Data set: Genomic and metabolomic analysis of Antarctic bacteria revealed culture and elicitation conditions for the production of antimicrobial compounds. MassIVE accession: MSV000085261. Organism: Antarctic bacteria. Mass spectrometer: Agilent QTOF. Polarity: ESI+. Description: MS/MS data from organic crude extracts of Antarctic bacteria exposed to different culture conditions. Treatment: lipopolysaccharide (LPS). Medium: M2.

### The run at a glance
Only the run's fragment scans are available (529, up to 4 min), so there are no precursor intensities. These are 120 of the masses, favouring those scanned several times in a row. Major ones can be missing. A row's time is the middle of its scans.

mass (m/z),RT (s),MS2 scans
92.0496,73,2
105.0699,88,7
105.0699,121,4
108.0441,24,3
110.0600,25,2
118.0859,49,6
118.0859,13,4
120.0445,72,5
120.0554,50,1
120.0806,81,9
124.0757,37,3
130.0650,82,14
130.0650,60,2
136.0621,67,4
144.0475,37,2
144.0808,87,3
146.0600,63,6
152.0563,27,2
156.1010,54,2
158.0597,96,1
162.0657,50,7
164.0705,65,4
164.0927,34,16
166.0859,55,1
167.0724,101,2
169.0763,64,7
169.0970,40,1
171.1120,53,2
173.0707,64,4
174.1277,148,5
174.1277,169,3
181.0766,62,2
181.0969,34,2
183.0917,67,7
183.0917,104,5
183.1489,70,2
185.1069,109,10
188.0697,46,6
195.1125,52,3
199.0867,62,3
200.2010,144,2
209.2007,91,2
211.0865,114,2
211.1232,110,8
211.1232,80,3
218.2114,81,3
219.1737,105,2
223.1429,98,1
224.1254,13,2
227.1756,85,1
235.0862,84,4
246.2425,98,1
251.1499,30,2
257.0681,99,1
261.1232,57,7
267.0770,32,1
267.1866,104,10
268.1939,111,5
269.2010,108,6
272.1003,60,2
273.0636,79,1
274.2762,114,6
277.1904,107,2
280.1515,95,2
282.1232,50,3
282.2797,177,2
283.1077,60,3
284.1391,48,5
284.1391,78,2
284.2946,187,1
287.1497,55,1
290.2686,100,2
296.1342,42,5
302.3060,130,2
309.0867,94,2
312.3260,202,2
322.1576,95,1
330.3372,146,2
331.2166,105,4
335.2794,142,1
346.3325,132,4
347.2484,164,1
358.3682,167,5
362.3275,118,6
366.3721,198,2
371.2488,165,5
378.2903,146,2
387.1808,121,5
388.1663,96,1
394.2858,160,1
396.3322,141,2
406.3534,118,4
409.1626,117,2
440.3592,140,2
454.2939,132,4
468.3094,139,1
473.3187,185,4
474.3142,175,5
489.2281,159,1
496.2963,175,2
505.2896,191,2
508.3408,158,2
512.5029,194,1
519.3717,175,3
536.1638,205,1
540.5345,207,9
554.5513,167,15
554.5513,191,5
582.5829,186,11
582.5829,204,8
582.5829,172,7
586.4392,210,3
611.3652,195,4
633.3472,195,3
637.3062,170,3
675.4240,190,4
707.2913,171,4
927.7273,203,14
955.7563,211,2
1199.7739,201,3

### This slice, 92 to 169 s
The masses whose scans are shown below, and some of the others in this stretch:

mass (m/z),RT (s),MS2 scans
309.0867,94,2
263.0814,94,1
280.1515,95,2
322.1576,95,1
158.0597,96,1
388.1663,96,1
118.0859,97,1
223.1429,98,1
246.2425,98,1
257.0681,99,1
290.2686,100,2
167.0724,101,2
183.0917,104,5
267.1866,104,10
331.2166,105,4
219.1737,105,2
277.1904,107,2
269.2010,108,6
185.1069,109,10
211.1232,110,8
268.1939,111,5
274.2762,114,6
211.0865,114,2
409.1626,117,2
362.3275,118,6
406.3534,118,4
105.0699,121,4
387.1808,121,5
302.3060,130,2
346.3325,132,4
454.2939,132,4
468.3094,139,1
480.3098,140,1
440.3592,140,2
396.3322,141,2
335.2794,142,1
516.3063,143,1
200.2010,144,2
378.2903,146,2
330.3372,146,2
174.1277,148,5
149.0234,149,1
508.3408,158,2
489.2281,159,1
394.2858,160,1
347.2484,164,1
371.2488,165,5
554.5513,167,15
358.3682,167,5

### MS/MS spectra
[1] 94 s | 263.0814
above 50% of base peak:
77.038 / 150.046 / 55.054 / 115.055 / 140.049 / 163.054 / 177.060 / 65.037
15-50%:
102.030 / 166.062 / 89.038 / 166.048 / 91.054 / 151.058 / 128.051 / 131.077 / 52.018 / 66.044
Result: Tentative composition C16H11N2O2+. Another ion of the same compound would help confirm this.

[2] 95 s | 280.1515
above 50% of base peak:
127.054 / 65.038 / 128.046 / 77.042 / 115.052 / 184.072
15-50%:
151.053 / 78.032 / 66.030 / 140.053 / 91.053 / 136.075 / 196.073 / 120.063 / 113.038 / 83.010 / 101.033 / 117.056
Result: Formula candidates: C15H22NO4+ 0.14.

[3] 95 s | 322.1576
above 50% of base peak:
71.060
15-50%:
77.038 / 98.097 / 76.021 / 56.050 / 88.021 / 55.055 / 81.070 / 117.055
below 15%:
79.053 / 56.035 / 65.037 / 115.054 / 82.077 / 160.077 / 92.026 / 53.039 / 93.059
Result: Fragments with one fitting formula: 98.097 C6H12N+, 81.070 C6H9+, 77.038 C6H5+, 71.060 C3H7N2+, 56.050 C3H6N+, 55.055 C4H7+, 53.039 C4H5+. Formula candidates: C16H24N3O2S+ 0.30.

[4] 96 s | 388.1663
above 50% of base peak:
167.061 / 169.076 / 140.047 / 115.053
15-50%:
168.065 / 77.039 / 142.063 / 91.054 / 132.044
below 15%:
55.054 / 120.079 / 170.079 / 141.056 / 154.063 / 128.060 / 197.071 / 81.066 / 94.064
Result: Fragments with one fitting formula: 77.039 C6H5+, 55.054 C4H7+. Formula candidates: C20H26N3O3S+ 0.48; C21H27NO4P+ 0.20; C22H27ClNO3+ 0.08.

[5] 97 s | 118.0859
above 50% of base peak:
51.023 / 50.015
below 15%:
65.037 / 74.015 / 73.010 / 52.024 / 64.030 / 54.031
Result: Tentative composition C5H12NO2+. Likely class: Carboxylic acids and derivatives.
Peaks:
- m/z 65.037 C5H5+ loss of 2 H2O + NH3
- m/z 51.023 C4H3+

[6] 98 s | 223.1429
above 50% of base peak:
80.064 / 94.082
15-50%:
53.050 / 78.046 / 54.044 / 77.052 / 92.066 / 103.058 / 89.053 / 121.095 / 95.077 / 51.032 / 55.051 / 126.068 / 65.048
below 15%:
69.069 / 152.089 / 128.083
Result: Tentative composition C12H19N2O2+. A better scan would help confirm this. Some main peaks are unassigned, so the spectrum may be mixed.

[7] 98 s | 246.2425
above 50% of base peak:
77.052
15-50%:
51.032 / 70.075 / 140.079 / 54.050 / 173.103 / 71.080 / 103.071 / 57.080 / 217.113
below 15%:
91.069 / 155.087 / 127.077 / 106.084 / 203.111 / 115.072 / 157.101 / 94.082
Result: Tentative composition C14H32NO2+. A better scan would help confirm this. Some main peaks are unassigned, so the spectrum may be mixed.

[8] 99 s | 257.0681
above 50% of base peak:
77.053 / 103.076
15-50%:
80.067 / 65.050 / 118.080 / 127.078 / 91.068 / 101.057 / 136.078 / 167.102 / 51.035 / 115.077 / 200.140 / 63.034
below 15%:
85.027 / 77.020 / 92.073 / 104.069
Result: The ion is C15H10N2NaO+. Another ion of the same compound would help confirm this. Some main peaks are unassigned, so the spectrum may be mixed.

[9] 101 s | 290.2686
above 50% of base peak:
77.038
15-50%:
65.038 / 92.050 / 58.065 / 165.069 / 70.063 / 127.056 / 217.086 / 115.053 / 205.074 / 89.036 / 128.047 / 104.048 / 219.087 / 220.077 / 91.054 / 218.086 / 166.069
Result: Tentative composition C16H36NO3+. A better scan would help confirm this.

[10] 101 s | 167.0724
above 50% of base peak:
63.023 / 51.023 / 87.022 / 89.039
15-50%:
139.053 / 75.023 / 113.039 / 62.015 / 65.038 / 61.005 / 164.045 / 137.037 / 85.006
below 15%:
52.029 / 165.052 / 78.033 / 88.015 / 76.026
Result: Fragments with one fitting formula: 113.039 C9H5+, 89.039 C7H5+.

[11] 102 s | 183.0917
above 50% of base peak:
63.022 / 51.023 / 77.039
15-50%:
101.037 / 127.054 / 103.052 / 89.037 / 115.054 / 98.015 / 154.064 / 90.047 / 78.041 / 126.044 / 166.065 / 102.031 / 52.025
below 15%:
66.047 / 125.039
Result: Likely formula C12H10N2 ([M+H]+, ion C12H11N2+).
Peaks:
- m/z 166.065 C12H8N+ loss of NH3
- m/z 154.064 C11H8N+ loss of CH3N
- m/z 127.054 C10H7+ loss of C2H4N2
- m/z 115.054 C9H7+ loss of C3H4N2
- m/z 103.052 C8H7+ loss of C4H4N2
- m/z 101.037 C8H5+ loss of C4H6N2
- m/z 89.037 C7H5+ loss of C5H6N2
- m/z 77.039 C6H5+ loss of C6H6N2
- m/z 63.022 C5H3+ loss of C7H8N2
- m/z 51.023 C4H3+ loss of C8H8N2
Possible structures for C12H10N2 [M+H]+ (probability):
- 5,10-dihydrophenazine, c1ccc2c(c1)Nc1ccccc1N2: 0.07
- 9H-carbazol-3-amine, Nc1ccc2[nH]c3ccccc3c2c1: 0.05
- other: 0.88

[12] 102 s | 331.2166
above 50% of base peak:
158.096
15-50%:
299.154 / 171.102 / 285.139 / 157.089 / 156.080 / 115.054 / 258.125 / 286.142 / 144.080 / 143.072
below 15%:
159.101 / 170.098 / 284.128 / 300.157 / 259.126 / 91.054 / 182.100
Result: Tentatively CN1C(=CC2=[N+](C)c3ccccc3C2(C)C)C(C)(C)c2ccccc21 (C23H27N2, [M]+).
Peaks:
- m/z 258.125 C19H16N+ loss of C4H11N
- m/z 158.096 C11H12N+ loss of C12H15N
- m/z 156.080 C11H10N+ loss of C12H17N
- m/z 144.080 C10H10N+ loss of C13H17N
- m/z 115.054 C9H7+
- m/z 91.054 C7H7+
Possible structures for C23H27N2 [M]+ (probability):
- CN1C(=CC2=[N+](C)c3ccccc3C2(C)C)C(C)(C)c2ccccc21: 0.59
- other: 0.41

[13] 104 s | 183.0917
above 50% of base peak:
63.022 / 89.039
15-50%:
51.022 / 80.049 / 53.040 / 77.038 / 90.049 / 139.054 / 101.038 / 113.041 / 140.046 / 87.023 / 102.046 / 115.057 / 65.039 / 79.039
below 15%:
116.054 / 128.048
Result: Likely formula C12H10N2 ([M+H]+, ion C12H11N2+).
Peaks:
- m/z 139.054 C11H7+ loss of CH4N2
- m/z 128.048 C9H6N+ loss of C3H5N
- m/z 101.038 C8H5+ loss of C4H6N2
- m/z 89.039 C7H5+ loss of C5H6N2
- m/z 80.049 C5H6N+ loss of C7H5N
- m/z 77.038 C6H5+ loss of C6H6N2
- m/z 65.039 C5H5+ loss of C7H6N2
- m/z 63.022 C5H3+ loss of C7H8N2
- m/z 53.040 C4H5+ loss of C8H6N2
- m/z 51.022 C4H3+ loss of C8H8N2
Possible structures for C12H10N2 [M+H]+ (probability):
- 5,10-dihydrophenazine, c1ccc2c(c1)Nc1ccccc1N2: 0.07
- 9H-carbazol-3-amine, Nc1ccc2[nH]c3ccccc3c2c1: 0.05
- other: 0.88

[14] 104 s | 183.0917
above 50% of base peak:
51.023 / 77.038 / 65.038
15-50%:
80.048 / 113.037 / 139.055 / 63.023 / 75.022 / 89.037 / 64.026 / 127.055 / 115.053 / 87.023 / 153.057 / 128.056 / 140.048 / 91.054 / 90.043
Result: Likely formula C12H10N2 ([M+H]+, ion C12H11N2+).
Peaks:
- m/z 140.048 C10H6N+ loss of C2H5N
- m/z 139.055 C11H7+ loss of CH4N2
- m/z 127.055 C10H7+ loss of C2H4N2
- m/z 115.053 C9H7+ loss of C3H4N2
- m/z 113.037 C9H5+ loss of C3H6N2
- m/z 91.054 C7H7+ loss of C5H4N2
- m/z 89.037 C7H5+ loss of C5H6N2
- m/z 80.048 C5H6N+ loss of C7H5N
- m/z 77.038 C6H5+ loss of C6H6N2
- m/z 65.038 C5H5+ loss of C7H6N2
- m/z 63.023 C5H3+ loss of C7H8N2
- m/z 51.023 C4H3+ loss of C8H8N2

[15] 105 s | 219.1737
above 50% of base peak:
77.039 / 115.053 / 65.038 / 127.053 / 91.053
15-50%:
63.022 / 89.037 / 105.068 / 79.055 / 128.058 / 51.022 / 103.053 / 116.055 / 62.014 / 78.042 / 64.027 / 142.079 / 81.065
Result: The ion is C15H23O+.
Peaks:
- m/z 115.053 C9H7+
- m/z 103.053 C8H7+ loss of C7H16O
- m/z 91.053 C7H7+ loss of C8H16O
- m/z 89.037 C7H5+ loss of C8H18O
- m/z 79.055 C6H7+ loss of C9H16O
- m/z 77.039 C6H5+ loss of C9H18O
- m/z 65.038 C5H5+ loss of C10H18O
- m/z 63.022 C5H3+ loss of C10H20O
- m/z 51.022 C4H3+ loss of C11H20O

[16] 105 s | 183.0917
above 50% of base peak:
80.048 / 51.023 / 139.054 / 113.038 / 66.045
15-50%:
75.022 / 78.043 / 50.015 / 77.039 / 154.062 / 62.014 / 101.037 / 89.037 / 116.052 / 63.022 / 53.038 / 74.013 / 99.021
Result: Likely formula C12H10N2 ([M+H]+, ion C12H11N2+).
Peaks:
- m/z 139.054 C11H7+ loss of CH4N2
- m/z 113.038 C9H5+ loss of C3H6N2
- m/z 101.037 C8H5+ loss of C4H6N2
- m/z 89.037 C7H5+ loss of C5H6N2
- m/z 80.048 C5H6N+ loss of C7H5N
- m/z 77.039 C6H5+ loss of C6H6N2
- m/z 63.022 C5H3+ loss of C7H8N2
- m/z 53.038 C4H5+ loss of C8H6N2
- m/z 51.023 C4H3+ loss of C8H8N2
Possible structures for C12H10N2 [M+H]+ (probability):
- 5,10-dihydrophenazine, c1ccc2c(c1)Nc1ccccc1N2: 0.07
- 9H-carbazol-3-amine, Nc1ccc2[nH]c3ccccc3c2c1: 0.05
- other: 0.88

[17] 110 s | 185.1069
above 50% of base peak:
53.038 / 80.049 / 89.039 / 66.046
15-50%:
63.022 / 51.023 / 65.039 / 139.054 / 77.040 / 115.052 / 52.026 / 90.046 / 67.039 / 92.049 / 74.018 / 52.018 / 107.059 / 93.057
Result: Likely formula C12H12N2 ([M+H]+, ion C12H13N2+).
Peaks:
- m/z 139.054 C11H7+ loss of CH6N2
- m/z 107.059 C6H7N2+ loss of C6H6
- m/z 92.049 C6H6N+ loss of C6H7N
- m/z 89.039 C7H5+ loss of C5H8N2
- m/z 80.049 C5H6N+ loss of C7H7N
- m/z 77.040 C6H5+ loss of C6H8N2
- m/z 65.039 C5H5+ loss of C7H8N2
- m/z 63.022 C5H3+ loss of C7H10N2
- m/z 53.038 C4H5+ loss of C8H8N2
- m/z 52.018 C3H2N+ loss of C9H11N
- m/z 51.023 C4H3+ loss of C8H10N2

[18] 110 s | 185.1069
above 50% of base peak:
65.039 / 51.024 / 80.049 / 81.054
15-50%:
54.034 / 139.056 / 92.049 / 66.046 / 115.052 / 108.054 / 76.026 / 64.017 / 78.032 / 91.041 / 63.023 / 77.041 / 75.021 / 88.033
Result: Likely formula C12H12N2 ([M+H]+, ion C12H13N2+).
Peaks:
- m/z 115.052 C9H7+ loss of C3H6N2
- m/z 92.049 C6H6N+ loss of C6H7N
- m/z 80.049 C5H6N+ loss of C7H7N
- m/z 78.032 C5H4N+ loss of C7H9N
- m/z 65.039 C5H5+ loss of C7H8N2
- m/z 64.017 C4H2N+ loss of C8H11N
- m/z 63.023 C5H3+ loss of C7H10N2
- m/z 54.034 C3H4N+ loss of C9H9N
- m/z 51.024 C4H3+ loss of C8H10N2
Possible structures for C12H12N2 [M+H]+ (probability):
- N-Phenyl-1,4-benzenediamine, Nc1ccc(Nc2ccccc2)cc1: 0.21
- 2-N-phenylbenzene-1,2-diamine, Nc1ccccc1Nc1ccccc1: 0.04
- other: 0.75

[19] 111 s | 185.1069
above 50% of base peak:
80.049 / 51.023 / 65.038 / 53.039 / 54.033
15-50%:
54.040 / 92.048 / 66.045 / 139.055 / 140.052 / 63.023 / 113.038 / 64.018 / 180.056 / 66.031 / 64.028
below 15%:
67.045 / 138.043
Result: Likely formula C12H12N2 ([M+H]+, ion C12H13N2+).
Peaks:
- m/z 139.055 C11H7+ loss of CH6N2
- m/z 113.038 C9H5+ loss of C3H8N2
- m/z 92.048 C6H6N+ loss of C6H7N
- m/z 80.049 C5H6N+ loss of C7H7N
- m/z 65.038 C5H5+ loss of C7H8N2
- m/z 64.018 C4H2N+ loss of C8H11N
- m/z 63.023 C5H3+ loss of C7H10N2
- m/z 54.033 C3H4N+ loss of C9H9N
- m/z 53.039 C4H5+ loss of C8H8N2
- m/z 51.023 C4H3+ loss of C8H10N2

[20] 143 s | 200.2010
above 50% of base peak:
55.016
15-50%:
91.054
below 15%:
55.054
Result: Tentative composition C12H26NO+. A better scan would help confirm this.
Peaks:
- m/z 55.054 C4H7+ loss of C8H19NO
- m/z 55.016 C3H3O+

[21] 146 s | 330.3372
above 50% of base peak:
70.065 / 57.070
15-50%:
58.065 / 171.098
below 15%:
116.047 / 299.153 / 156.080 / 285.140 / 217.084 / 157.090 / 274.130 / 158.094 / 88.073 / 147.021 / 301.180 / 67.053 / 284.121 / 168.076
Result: Tentative composition C20H44NO2+. Likely class: Fatty Acyls.
Peaks:
- m/z 67.053 C5H7+
- m/z 57.070 C4H9+

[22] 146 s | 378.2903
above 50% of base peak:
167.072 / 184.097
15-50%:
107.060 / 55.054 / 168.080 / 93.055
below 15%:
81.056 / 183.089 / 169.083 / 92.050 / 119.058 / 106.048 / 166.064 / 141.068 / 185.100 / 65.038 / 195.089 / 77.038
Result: Fragments with one fitting formula: 106.048 C3H8NO3+, 92.050 C6H6N+, 55.054 C4H7+.

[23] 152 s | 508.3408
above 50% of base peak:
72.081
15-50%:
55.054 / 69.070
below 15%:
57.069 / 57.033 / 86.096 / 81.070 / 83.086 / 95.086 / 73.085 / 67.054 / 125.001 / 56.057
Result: Fragments with one fitting formula: 95.086 C7H11+, 86.096 C5H12N+, 83.086 C6H11+, 81.070 C6H9+, 72.081 C4H10N+, 69.070 C5H9+, 57.069 C4H9+, 57.033 C3H5O+, 55.054 C4H7+. Formula candidates: C32H46NO4+ 0.37; C25H51NO7P+ 0.11.

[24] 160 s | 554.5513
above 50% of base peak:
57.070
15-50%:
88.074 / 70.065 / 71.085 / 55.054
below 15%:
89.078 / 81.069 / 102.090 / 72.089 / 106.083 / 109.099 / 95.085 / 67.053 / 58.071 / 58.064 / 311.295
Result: Tentative composition C35H72NO3+.
Peaks:
- m/z 311.295 C20H39O2+
- m/z 95.085 C7H11+
- m/z 81.069 C6H9+
- m/z 71.085 C5H11+
- m/z 67.053 C5H7+
- m/z 57.070 C4H9+
- m/z 55.054 C4H7+

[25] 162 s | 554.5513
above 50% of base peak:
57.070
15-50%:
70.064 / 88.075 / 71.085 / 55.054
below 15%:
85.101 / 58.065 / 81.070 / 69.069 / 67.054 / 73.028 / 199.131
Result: Tentative composition C35H72NO3+.
Peaks:
- m/z 199.131 C11H19O3+
- m/z 85.101 C6H13+
- m/z 81.070 C6H9+
- m/z 73.028 C3H5O2+
- m/z 71.085 C5H11+
- m/z 69.069 C5H9+
- m/z 67.054 C5H7+
- m/z 57.070 C4H9+
- m/z 55.054 C4H7+

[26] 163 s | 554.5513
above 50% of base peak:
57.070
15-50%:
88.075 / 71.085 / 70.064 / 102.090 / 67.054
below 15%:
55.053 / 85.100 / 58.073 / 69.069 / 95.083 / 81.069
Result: Tentative composition C35H72NO3+.
Peaks:
- m/z 85.100 C6H13+
- m/z 81.069 C6H9+
- m/z 71.085 C5H11+
- m/z 69.069 C5H9+
- m/z 67.054 C5H7+
- m/z 57.070 C4H9+
- m/z 55.053 C4H7+

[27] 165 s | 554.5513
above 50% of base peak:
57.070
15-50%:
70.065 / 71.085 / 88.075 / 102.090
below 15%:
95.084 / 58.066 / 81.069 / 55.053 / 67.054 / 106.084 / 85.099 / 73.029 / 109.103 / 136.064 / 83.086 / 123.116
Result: Tentative composition C35H72NO3+.
Peaks:
- m/z 123.116 C9H15+
- m/z 95.084 C7H11+
- m/z 83.086 C6H11+
- m/z 81.069 C6H9+
- m/z 73.029 C3H5O2+
- m/z 71.085 C5H11+
- m/z 67.054 C5H7+
- m/z 57.070 C4H9+
- m/z 55.053 C4H7+

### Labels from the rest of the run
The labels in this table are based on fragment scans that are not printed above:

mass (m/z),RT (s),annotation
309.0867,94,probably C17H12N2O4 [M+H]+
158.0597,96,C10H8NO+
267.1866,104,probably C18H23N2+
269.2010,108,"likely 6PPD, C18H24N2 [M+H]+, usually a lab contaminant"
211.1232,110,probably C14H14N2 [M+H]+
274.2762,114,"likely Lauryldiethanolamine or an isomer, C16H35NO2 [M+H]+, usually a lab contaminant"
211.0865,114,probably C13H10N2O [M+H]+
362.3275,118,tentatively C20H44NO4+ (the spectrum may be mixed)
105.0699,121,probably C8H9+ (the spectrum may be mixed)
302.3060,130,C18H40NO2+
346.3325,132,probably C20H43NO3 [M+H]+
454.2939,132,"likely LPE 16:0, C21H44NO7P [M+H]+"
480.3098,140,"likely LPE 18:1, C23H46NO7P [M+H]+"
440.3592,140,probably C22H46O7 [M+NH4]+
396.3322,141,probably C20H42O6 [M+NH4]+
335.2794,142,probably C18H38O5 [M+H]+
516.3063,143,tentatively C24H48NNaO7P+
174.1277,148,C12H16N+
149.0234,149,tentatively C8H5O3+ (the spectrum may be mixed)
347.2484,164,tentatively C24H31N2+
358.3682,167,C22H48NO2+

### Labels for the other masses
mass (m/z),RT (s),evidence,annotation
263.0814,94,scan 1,tentatively C16H11N2O2+
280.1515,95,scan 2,no label
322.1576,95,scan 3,no label
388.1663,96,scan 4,no label
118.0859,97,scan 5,tentatively C5H12NO2+
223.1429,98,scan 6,tentatively C12H19N2O2+ (the spectrum may be mixed)
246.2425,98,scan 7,tentatively C14H32NO2+ (the spectrum may be mixed)
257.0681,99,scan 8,probably C15H10N2NaO+ (the spectrum may be mixed)
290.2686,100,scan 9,tentatively C16H36NO3+
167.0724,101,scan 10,no label
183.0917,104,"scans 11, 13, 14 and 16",probably C12H10N2 [M+H]+
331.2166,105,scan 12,"tentatively CN1C(=CC2=[N+](C)c3ccccc3C2(C)C)C(C)(C)c2ccccc21, C23H27N2 [M]+, usually a lab contaminant"
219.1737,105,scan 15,C15H23O+
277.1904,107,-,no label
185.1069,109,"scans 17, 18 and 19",probably C12H12N2 [M+H]+
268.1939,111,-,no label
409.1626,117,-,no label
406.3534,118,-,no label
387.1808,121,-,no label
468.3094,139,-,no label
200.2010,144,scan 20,tentatively C12H26NO+
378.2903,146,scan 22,no label
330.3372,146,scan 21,tentatively C20H44NO2+
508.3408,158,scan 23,no label
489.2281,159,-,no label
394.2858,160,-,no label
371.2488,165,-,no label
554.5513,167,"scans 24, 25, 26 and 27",tentatively C35H72NO3+